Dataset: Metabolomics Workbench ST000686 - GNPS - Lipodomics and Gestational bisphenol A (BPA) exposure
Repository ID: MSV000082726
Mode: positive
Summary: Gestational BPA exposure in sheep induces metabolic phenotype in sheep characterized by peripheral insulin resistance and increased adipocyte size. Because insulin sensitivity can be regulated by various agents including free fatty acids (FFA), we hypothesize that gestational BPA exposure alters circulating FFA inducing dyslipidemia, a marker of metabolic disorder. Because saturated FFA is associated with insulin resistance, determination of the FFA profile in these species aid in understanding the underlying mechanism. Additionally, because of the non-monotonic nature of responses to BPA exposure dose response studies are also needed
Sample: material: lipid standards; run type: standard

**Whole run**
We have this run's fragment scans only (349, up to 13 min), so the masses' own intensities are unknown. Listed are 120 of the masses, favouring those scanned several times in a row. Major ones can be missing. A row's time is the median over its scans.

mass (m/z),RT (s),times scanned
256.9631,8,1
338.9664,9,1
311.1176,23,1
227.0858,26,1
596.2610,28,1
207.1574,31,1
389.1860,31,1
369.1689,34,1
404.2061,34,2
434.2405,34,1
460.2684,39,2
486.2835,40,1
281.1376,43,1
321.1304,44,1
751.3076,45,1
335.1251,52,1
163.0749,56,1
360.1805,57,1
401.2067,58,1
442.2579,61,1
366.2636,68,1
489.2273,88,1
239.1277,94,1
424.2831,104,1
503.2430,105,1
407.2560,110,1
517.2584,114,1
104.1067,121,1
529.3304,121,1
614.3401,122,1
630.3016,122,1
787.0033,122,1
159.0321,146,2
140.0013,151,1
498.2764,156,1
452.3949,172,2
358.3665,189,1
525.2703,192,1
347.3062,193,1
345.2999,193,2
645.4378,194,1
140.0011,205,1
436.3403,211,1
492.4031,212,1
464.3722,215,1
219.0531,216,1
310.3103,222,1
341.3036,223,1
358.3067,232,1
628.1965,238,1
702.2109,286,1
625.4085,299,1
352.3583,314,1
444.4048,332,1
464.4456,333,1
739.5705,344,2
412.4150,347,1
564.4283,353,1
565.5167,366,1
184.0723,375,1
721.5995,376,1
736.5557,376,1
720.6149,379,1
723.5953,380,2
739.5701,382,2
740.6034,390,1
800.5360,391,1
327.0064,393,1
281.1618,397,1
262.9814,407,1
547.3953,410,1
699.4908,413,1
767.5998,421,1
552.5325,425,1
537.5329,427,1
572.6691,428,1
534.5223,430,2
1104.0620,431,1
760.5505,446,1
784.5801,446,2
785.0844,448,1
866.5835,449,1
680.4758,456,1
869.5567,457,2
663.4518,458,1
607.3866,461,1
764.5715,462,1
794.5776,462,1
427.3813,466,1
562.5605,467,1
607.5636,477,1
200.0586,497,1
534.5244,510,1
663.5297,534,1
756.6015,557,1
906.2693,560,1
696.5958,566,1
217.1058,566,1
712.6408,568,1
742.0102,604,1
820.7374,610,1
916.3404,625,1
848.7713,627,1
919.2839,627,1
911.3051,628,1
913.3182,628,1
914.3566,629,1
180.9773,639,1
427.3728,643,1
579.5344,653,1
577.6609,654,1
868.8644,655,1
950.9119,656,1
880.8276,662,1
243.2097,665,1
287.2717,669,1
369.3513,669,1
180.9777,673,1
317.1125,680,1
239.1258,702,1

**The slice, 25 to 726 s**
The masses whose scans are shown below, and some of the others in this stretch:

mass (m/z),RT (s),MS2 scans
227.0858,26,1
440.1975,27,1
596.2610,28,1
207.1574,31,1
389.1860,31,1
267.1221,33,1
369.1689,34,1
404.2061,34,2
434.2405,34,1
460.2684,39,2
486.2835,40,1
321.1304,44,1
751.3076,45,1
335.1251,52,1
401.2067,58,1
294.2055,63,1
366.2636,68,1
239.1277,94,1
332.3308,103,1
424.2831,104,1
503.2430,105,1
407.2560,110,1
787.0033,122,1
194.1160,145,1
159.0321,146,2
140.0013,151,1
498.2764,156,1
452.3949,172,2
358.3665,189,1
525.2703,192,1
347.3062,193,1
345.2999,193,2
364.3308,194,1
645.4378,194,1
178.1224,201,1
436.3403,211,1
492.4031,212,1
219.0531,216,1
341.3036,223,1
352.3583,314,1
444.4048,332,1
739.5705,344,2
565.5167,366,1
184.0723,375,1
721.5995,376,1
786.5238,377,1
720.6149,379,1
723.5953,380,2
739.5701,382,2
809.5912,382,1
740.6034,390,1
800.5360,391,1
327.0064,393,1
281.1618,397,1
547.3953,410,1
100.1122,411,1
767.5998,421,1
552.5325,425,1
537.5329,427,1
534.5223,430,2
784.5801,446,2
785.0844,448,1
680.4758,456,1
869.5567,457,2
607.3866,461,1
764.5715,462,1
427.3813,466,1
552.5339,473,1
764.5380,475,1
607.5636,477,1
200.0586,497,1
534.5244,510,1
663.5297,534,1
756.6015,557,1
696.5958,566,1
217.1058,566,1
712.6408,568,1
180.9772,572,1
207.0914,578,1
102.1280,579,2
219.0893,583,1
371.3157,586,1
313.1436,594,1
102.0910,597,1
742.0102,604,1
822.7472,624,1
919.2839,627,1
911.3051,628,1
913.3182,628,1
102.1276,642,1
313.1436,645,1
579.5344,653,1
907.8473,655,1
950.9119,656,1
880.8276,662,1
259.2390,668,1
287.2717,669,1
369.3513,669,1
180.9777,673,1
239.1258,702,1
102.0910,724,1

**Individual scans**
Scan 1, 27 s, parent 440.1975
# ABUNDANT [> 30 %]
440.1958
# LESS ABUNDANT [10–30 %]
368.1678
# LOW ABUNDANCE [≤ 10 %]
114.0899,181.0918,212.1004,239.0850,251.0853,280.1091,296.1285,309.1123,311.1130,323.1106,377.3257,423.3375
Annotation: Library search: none. Ranked ion formulas (unconfirmed): C24H30N3O3S+, score 0.10.

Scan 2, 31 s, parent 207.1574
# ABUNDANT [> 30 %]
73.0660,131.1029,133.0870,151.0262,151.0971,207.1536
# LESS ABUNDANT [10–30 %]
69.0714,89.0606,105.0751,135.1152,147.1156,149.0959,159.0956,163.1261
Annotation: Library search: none. Ranked ion formulas (unconfirmed): C10H23O4+, score 0.34.

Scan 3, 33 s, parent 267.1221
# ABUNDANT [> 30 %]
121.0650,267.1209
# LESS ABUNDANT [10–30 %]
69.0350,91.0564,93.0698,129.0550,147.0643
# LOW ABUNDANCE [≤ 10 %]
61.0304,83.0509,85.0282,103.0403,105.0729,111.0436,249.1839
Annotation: Composition C14H19O5+; not identified further.
Fragment ions: 267.1209: precursor; 147.0643: C6H11O4+; 129.0550: C6H9O3+; 121.0650: C8H9O+; 111.0436: C6H7O2+; 103.0403: C4H7O3+; 93.0698: C7H9+; 85.0282: C4H5O2+
Ranked candidates for C14H20O6 [M+H-H2O]+: 0.06 Cc1ccc(C2OC(CO)C(O)C(C(O)CO)O2)cc1; 0.06 Cc1ccc(C2OCC(O)C(C(O)C(O)CO)O2)cc1; 0.88 something else

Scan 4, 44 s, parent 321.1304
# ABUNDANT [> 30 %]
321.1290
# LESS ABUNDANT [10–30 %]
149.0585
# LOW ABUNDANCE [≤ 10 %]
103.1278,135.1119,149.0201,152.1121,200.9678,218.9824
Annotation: Tentatively 2-[2-[2-(2-hydroxyethoxy)ethoxy]ethoxy]ethyl benzoate, O=C(OCCOCCOCCOCCO)c1ccccc1 (C15H22O6, [M+Na]+). This scan alone may not settle the call.
Fragment ions: 321.1290: precursor; 149.0585: C9H9O2+; 149.0201: C6H6NaO3+
Ranked candidates for C15H22O6 [M+Na]+: 0.67 2-[2-[2-(2-hydroxyethoxy)ethoxy]ethoxy]ethyl benzoate, O=C(OCCOCCOCCOCCO)c1ccccc1; 0.33 something else

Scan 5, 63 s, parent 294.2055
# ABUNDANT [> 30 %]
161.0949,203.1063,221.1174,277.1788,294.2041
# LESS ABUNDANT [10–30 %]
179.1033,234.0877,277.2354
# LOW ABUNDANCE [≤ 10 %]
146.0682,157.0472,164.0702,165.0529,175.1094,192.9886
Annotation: Composition C17H28NO3+; not identified further.
Fragment ions: 294.2041: precursor; 277.1788: C17H25O3+ (loss of NH3); 221.1174: C13H17O3+ (loss of C4H11N); 175.1094: C12H15O+; 165.0529: C9H9O3+; 164.0702: C9H10NO2+; 161.0949: C11H13O+

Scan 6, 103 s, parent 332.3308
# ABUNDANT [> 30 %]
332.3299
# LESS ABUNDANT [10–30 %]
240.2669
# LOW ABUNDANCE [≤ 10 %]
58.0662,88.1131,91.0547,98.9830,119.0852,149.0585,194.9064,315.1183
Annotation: Composition C23H42N+; not identified further.
Fragment ions: 332.3299: precursor; 240.2669: C16H34N+ (loss of C7H8); 119.0852: C9H11+; 91.0547: C7H7+; 88.1131: C5H14N+; 58.0662: C3H8N+

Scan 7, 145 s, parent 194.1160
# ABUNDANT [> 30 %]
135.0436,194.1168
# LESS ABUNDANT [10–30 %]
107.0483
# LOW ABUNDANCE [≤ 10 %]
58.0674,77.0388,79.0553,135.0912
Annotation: Composition C11H16NO2+; not identified further.
Fragment ions: 194.1168: precursor; 135.0436: C8H7O2+ (loss of C3H9N); 107.0483: C7H7O+ (loss of C4H9NO); 79.0553: C6H7+; 77.0388: C6H5+

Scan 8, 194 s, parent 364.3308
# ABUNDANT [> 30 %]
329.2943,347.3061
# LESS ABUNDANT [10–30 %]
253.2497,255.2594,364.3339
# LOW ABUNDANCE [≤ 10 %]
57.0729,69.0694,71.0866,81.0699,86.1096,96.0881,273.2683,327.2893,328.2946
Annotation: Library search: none. Ranked ion formulas (unconfirmed): C22H42N3O+, score 0.90. Top candidate: [M+H]+ of C22H41N3O. If C22H42N3O+: fragments: 347.3061 C22H39N2O+, 329.2943 C22H37N2+, 253.2497 C17H33O+, 81.0699 C6H9+, 71.0866 C5H11+, 69.0694 C5H9+. Losses from the precursor: NH3 to 347.3061, H2O + NH3 to 329.2943.

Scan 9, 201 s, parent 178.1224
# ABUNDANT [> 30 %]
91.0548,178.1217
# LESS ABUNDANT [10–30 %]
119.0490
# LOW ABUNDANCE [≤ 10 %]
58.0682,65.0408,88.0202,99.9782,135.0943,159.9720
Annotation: Composition C11H16NO+; not identified further.
Fragment ions: 178.1217: precursor; 119.0490: C8H7O+ (loss of C3H9N); 91.0548: C7H7+ (loss of C4H9NO)
Ranked candidates for C11H16NO [M]+: 0.09 trimethyl-(2-oxo-1-phenylethyl)azanium, C[N+](C)(C)C(C=O)c1ccccc1; 0.09 (4-formylphenyl)methyl-trimethylazanium, C[N+](C)(C)Cc1ccc(C=O)cc1; 0.07 trimethyl(phenacyl)azanium, C[N+](C)(C)CC(=O)c1ccccc1; 0.75 something else

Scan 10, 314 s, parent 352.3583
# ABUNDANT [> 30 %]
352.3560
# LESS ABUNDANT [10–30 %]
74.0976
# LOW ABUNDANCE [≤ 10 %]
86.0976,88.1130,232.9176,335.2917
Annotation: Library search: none. Ranked ion formulas (unconfirmed): C23H46NO+, score 0.74. Top candidate: [M+H]+ of C23H45NO. If C23H46NO+: fragments: 88.1130 C5H14N+, 86.0976 C5H12N+, 74.0976 C4H12N+.

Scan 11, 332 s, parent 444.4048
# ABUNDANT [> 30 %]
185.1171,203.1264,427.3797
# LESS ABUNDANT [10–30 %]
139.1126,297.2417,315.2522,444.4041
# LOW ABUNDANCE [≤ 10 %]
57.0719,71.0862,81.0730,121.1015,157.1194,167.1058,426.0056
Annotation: Composition C26H54NO4+; not identified further. Likely class: Fatty Acyls.
Fragment ions: 444.4041: precursor; 427.3797: C26H51O4+ (loss of NH3); 315.2522: C18H35O4+; 203.1264: C10H19O4+; 185.1171: C10H17O3+; 139.1126: C9H15O+; 121.1015: C9H13+

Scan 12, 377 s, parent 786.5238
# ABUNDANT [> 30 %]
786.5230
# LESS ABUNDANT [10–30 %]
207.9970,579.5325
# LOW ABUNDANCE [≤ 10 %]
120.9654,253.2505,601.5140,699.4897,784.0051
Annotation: Likely formula C40H78NO10P ([M+Na]+, ion C40H78NNaO10P+). Likely class: Glycerophospholipids.
Fragment ions: 786.5230: precursor; 253.2505: C17H33O+; 207.9970: C3H8NNaO6P+

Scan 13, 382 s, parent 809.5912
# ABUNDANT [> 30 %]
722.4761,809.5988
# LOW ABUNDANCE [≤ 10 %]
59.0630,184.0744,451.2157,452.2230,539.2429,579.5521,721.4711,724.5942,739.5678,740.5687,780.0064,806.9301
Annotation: Best ion formula, uncertain: C42H86N2O10P+. Another ion of the same compound would help confirm this.

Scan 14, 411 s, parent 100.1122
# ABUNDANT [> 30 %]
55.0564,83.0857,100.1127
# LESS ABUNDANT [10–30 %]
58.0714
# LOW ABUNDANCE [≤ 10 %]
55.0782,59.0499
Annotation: Composition C6H14N+; not identified further. Much of the strong signal is not assigned to this ion.

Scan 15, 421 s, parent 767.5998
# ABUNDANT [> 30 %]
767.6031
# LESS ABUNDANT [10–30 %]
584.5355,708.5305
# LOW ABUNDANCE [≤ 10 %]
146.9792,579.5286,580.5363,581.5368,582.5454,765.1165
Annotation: Lipid SM 37:1;O2 (C42H85N2O6P, [M+Na]+); chains and positions are not fixed.
Fragment ions: 767.6031: precursor; 708.5305: C39H76NNaO6P+ (loss of C3H9N)

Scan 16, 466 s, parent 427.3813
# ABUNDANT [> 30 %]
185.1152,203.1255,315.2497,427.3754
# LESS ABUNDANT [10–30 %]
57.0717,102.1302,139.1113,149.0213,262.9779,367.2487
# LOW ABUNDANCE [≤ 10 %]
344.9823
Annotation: Likely formula C26H50O4 ([M+H]+, ion C26H51O4+).
Fragment ions: 427.3754: precursor; 315.2497: C18H35O4+; 203.1255: C10H19O4+; 185.1152: C10H17O3+; 139.1113: C9H15O+
Ranked candidates for C26H50O4 [M+H]+: 0.07 bis (2ethylhexyl) sebacate, CCCCC(CC)COC(=O)CCCCCCCCC(=O)OCC(CC)CCCC; 0.06 Dioctyl sebacate, CCCCCCCCOC(=O)CCCCCCCCC(=O)OCCCCCCCC; 0.87 something else

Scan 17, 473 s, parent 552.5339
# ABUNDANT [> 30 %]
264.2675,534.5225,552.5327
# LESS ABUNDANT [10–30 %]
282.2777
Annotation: Likely formula C35H69NO3 ([M+H]+, ion C35H70NO3+).
Fragment ions: 552.5327: precursor; 534.5225: C35H68NO2+ (loss of H2O); 282.2777: C18H36NO+; 264.2675: C18H34N+

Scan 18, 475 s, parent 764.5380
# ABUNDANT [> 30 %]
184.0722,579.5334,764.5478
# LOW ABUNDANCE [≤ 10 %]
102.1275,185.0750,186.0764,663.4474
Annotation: [M+H]+ of PS 34:0, C40H78NO10P (rule-based lipid annotation).
Fragment ions: 764.5478: precursor; 579.5334: C37H71O4+; 102.1275: C6H16N+

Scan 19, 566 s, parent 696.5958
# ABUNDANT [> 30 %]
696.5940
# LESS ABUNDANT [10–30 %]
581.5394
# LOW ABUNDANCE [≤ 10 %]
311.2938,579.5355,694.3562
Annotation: Likely inorganic or metal-containing ion. This scan alone may not settle the call.

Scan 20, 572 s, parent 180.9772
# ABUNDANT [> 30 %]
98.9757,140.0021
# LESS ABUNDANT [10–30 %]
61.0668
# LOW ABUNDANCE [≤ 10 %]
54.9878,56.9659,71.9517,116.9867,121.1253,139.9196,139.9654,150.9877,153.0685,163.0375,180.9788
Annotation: Likely inorganic or metal-containing ion.

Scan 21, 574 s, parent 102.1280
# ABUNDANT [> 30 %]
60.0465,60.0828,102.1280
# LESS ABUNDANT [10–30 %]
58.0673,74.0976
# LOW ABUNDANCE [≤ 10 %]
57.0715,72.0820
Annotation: Best ion formula, uncertain: C6H16N+.

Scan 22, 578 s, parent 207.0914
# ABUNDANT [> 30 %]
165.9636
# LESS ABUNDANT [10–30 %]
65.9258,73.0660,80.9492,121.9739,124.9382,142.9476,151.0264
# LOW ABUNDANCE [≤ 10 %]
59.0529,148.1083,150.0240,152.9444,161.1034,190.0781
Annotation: Reads as calcium adduct ion (CaC8H18NONa+).

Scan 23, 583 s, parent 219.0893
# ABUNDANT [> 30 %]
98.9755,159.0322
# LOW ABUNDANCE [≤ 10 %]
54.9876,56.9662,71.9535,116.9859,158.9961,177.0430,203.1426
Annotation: Likely metal adduct ion.

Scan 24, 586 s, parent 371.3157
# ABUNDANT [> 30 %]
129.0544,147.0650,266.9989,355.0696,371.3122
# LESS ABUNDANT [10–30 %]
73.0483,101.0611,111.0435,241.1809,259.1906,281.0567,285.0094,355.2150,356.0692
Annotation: Composition C22H43O4+; not identified further.

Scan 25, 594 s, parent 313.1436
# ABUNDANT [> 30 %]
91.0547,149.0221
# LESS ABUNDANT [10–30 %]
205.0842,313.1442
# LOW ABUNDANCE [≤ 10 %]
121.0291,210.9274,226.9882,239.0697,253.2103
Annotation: [M+H]+ of C19H20O4; probably Benzyl butyl phthalate, CCCCOC(=O)c1ccccc1C(=O)OCc1ccccc1 or a near isomer.
Fragment ions: 313.1442: precursor; 205.0842: C12H13O3+; 149.0221: C8H5O3+; 91.0547: C7H7+

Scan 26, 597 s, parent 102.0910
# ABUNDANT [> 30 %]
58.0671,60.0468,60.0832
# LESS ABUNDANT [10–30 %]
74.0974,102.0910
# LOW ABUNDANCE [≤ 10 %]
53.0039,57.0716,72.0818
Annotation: Best ion formula, uncertain: C5H12NO+.

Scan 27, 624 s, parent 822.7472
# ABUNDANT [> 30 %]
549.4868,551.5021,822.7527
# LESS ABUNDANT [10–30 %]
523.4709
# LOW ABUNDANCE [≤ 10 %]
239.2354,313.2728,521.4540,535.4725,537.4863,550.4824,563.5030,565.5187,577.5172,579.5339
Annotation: Likely formula C51H96O6 ([M+NH4]+, ion C51H100NO6+).
Fragment ions: 822.7527: precursor; 577.5172: C37H69O4+; 563.5030: C36H67O4+; 551.5021: C35H67O4+; 549.4868: C35H65O4+; 537.4863: C34H65O4+; 535.4725: C34H63O4+; 523.4709: C33H63O4+; 521.4540: C33H61O4+; 313.2728: C19H37O3+

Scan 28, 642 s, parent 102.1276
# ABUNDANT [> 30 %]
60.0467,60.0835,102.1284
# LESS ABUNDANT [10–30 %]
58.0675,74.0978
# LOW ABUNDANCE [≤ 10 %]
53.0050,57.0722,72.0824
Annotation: Best ion formula, uncertain: C6H16N+.

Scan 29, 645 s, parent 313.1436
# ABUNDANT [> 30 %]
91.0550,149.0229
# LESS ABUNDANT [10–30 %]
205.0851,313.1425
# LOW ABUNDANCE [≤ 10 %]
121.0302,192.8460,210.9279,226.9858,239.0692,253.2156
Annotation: [M+H]+ of C19H20O4; probably Benzyl butyl phthalate, CCCCOC(=O)c1ccccc1C(=O)OCc1ccccc1 or a near isomer. Likely class: Benzene and substituted derivatives.
Fragment ions: 313.1425: precursor; 205.0851: C12H13O3+; 149.0229: C8H5O3+; 91.0550: C7H7+

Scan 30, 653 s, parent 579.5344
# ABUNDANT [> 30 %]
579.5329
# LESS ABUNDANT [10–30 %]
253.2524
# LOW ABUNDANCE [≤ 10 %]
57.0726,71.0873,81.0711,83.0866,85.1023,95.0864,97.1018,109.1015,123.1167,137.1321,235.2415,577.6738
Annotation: Best ion formula, uncertain: C37H71O4+.
Fragment ions: 579.5329: precursor; 253.2524: C17H33O+; 235.2415: C17H31+; 137.1321: C10H17+; 123.1167: C9H15+; 109.1015: C8H13+; 97.1018: C7H13+; 95.0864: C7H11+; 85.1023: C6H13+; 83.0866: C6H11+; 81.0711: C6H9+

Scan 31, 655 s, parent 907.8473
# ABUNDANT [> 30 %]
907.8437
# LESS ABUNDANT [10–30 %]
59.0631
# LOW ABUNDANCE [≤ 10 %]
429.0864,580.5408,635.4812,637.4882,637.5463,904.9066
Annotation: Best ion formula, uncertain: C57H112NO6+. What was isolated is the M+1 isotope of that ion.

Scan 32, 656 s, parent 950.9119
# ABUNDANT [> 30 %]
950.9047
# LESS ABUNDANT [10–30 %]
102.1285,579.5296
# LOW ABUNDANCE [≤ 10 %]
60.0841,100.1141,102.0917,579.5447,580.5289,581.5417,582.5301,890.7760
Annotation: Best ion formula, uncertain: C60H120NO6+.
Fragment ions: 950.9047: precursor; 580.5289: C36H70NO4+; 579.5296: C37H71O4+

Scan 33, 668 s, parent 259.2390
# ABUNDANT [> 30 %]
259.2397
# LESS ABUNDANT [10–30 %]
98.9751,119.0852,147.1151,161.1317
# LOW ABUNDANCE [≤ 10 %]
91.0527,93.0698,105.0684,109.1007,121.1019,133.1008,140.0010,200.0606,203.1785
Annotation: Best ion formula, uncertain: C19H31+.
Fragment ions: 259.2397: precursor; 203.1785: C15H23+ (loss of C4H8); 161.1317: C12H17+ (loss of C7H14); 147.1151: C11H15+; 133.1008: C10H13+; 121.1019: C9H13+; 119.0852: C9H11+; 109.1007: C8H13+; 105.0684: C8H9+; 93.0698: C7H9+; 91.0527: C7H7+
Ranked candidates for C19H32O [M+H-H2O]+: 0.07 CCCC=CCC=CCC=CC=CC(O)CCCCC (in silico); 0.04 CCC=CCC=CC=CC(O)CC=CCCCCCC (in silico); 0.03 CCCC=CCC=CC=CC(O)CC=CCCCCC (in silico); 0.86 something else

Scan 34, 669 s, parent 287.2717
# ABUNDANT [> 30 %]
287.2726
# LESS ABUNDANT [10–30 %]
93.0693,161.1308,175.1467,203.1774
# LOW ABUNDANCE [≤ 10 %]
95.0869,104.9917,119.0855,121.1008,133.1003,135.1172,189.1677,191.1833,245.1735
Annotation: Best ion formula, uncertain: C21H35+.
Fragment ions: 287.2726: precursor; 203.1774: C15H23+ (loss of C6H12); 175.1467: C13H19+; 161.1308: C12H17+; 135.1172: C10H15+; 133.1003: C10H13+; 121.1008: C9H13+; 119.0855: C9H11+; 95.0869: C7H11+; 93.0693: C7H9+

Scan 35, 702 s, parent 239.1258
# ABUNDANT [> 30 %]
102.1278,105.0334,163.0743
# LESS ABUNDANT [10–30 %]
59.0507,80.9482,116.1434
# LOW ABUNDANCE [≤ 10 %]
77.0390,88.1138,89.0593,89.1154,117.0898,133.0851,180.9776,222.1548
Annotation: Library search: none. No formula scored well. Fragments with one fitting formula: 102.1278 C6H16N+, 89.0593 C4H9O2+, 77.0390 C6H5+.

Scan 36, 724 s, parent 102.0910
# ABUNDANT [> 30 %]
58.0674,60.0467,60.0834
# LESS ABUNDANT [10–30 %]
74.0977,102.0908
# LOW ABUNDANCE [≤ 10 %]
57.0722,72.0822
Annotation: Best ion formula, uncertain: C5H12NO+.

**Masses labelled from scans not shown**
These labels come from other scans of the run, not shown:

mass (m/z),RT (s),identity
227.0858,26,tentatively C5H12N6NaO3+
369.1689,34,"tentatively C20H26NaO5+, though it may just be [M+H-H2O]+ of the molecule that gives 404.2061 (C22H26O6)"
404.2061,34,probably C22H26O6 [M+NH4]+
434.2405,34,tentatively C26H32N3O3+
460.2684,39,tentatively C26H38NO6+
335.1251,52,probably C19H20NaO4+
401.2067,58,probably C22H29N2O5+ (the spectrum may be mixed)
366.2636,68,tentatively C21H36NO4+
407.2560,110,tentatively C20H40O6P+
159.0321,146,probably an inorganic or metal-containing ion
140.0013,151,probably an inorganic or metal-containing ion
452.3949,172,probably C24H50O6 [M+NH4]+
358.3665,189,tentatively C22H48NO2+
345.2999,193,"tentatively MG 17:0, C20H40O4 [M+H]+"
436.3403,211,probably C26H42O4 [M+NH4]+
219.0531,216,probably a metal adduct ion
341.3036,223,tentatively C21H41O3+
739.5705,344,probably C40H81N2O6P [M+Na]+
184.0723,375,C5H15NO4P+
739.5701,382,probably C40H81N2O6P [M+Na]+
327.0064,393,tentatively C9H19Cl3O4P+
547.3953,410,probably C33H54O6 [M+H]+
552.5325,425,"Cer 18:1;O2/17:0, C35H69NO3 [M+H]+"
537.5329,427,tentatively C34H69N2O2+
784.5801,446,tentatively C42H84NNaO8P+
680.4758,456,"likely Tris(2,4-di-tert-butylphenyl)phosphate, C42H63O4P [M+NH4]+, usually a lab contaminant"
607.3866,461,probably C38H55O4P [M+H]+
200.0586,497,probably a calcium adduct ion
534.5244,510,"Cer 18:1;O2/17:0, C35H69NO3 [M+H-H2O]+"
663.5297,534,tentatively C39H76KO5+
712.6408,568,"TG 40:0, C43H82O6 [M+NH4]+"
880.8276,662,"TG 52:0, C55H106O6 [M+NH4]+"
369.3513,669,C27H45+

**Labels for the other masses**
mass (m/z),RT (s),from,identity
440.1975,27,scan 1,unlabelled
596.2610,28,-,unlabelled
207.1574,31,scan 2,unlabelled
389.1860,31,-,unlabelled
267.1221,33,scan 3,C14H19O5+
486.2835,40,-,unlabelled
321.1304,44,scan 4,"tentatively 2-[2-[2-(2-hydroxyethoxy)ethoxy]ethoxy]ethyl benzoate, C15H22O6 [M+Na]+, usually a lab contaminant"
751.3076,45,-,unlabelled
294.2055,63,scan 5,C17H28NO3+
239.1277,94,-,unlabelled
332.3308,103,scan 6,C23H42N+
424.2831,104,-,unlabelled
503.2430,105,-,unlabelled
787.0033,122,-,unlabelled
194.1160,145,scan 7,C11H16NO2+
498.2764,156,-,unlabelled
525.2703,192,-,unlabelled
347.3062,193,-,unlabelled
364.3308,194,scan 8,unlabelled
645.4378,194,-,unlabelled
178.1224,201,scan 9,C11H16NO+
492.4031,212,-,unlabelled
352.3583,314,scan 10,unlabelled
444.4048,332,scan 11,C26H54NO4+
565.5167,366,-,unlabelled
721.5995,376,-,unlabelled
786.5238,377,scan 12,probably C40H78NO10P [M+Na]+
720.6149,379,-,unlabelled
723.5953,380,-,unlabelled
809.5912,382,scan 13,tentatively C42H86N2O10P+
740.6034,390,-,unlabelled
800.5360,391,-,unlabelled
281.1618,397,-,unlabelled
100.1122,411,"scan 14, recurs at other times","probably C6H14N+ (the spectrum may be mixed) (perhaps background, or a peak's tail)"
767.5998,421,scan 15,"SM 37:1;O2, C42H85N2O6P [M+Na]+"
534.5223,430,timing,probably [M+H-H2O]+ of the molecule that gives 552.5325 (Cer 18:1;O2/17:0)
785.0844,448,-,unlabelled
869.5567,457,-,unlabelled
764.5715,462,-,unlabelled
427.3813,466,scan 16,probably C26H50O4 [M+H]+
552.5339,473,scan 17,probably C35H69NO3 [M+H]+
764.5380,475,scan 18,"PS 34:0, C40H78NO10P [M+H]+"
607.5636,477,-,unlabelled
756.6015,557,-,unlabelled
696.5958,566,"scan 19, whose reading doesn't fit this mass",unlabelled
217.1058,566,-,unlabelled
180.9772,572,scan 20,probably an inorganic or metal-containing ion
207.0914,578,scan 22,probably a calcium adduct ion
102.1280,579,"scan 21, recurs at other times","tentatively C6H16N+ (perhaps background, or a peak's tail)"
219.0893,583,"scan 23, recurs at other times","probably a metal adduct ion (perhaps background, or a peak's tail)"
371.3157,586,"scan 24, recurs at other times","probably C22H43O4+ (perhaps background, or a peak's tail)"
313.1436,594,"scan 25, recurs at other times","likely Benzyl butyl phthalate or an isomer, C19H20O4 [M+H]+, usually a lab contaminant (perhaps background, or a peak's tail)"
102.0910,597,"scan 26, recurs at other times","tentatively C5H12NO+ (perhaps background, or a peak's tail)"
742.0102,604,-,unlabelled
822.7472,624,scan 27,probably C51H96O6 [M+NH4]+
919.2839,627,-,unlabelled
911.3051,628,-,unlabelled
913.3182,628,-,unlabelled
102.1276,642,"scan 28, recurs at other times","tentatively C6H16N+ (perhaps background, or a peak's tail)"
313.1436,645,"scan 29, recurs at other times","likely Benzyl butyl phthalate or an isomer, C19H20O4 [M+H]+, usually a lab contaminant (perhaps background, or a peak's tail)"
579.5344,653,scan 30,tentatively C37H71O4+
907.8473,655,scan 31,perhaps an isotope peak of C57H112NO6+
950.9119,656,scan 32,tentatively C60H120NO6+
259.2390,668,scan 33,tentatively C19H31+
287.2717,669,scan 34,tentatively C21H35+
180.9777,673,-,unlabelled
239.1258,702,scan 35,unlabelled
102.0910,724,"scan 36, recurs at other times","tentatively C5H12NO+ (perhaps background, or a peak's tail)"

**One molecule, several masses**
- At 425 s, 2 masses probably come from one molecule, Cer 18:1;O2/17:0 (C35H69NO3): 552.5325 [M+H]+ and 534.5223 [M+H-H2O]+.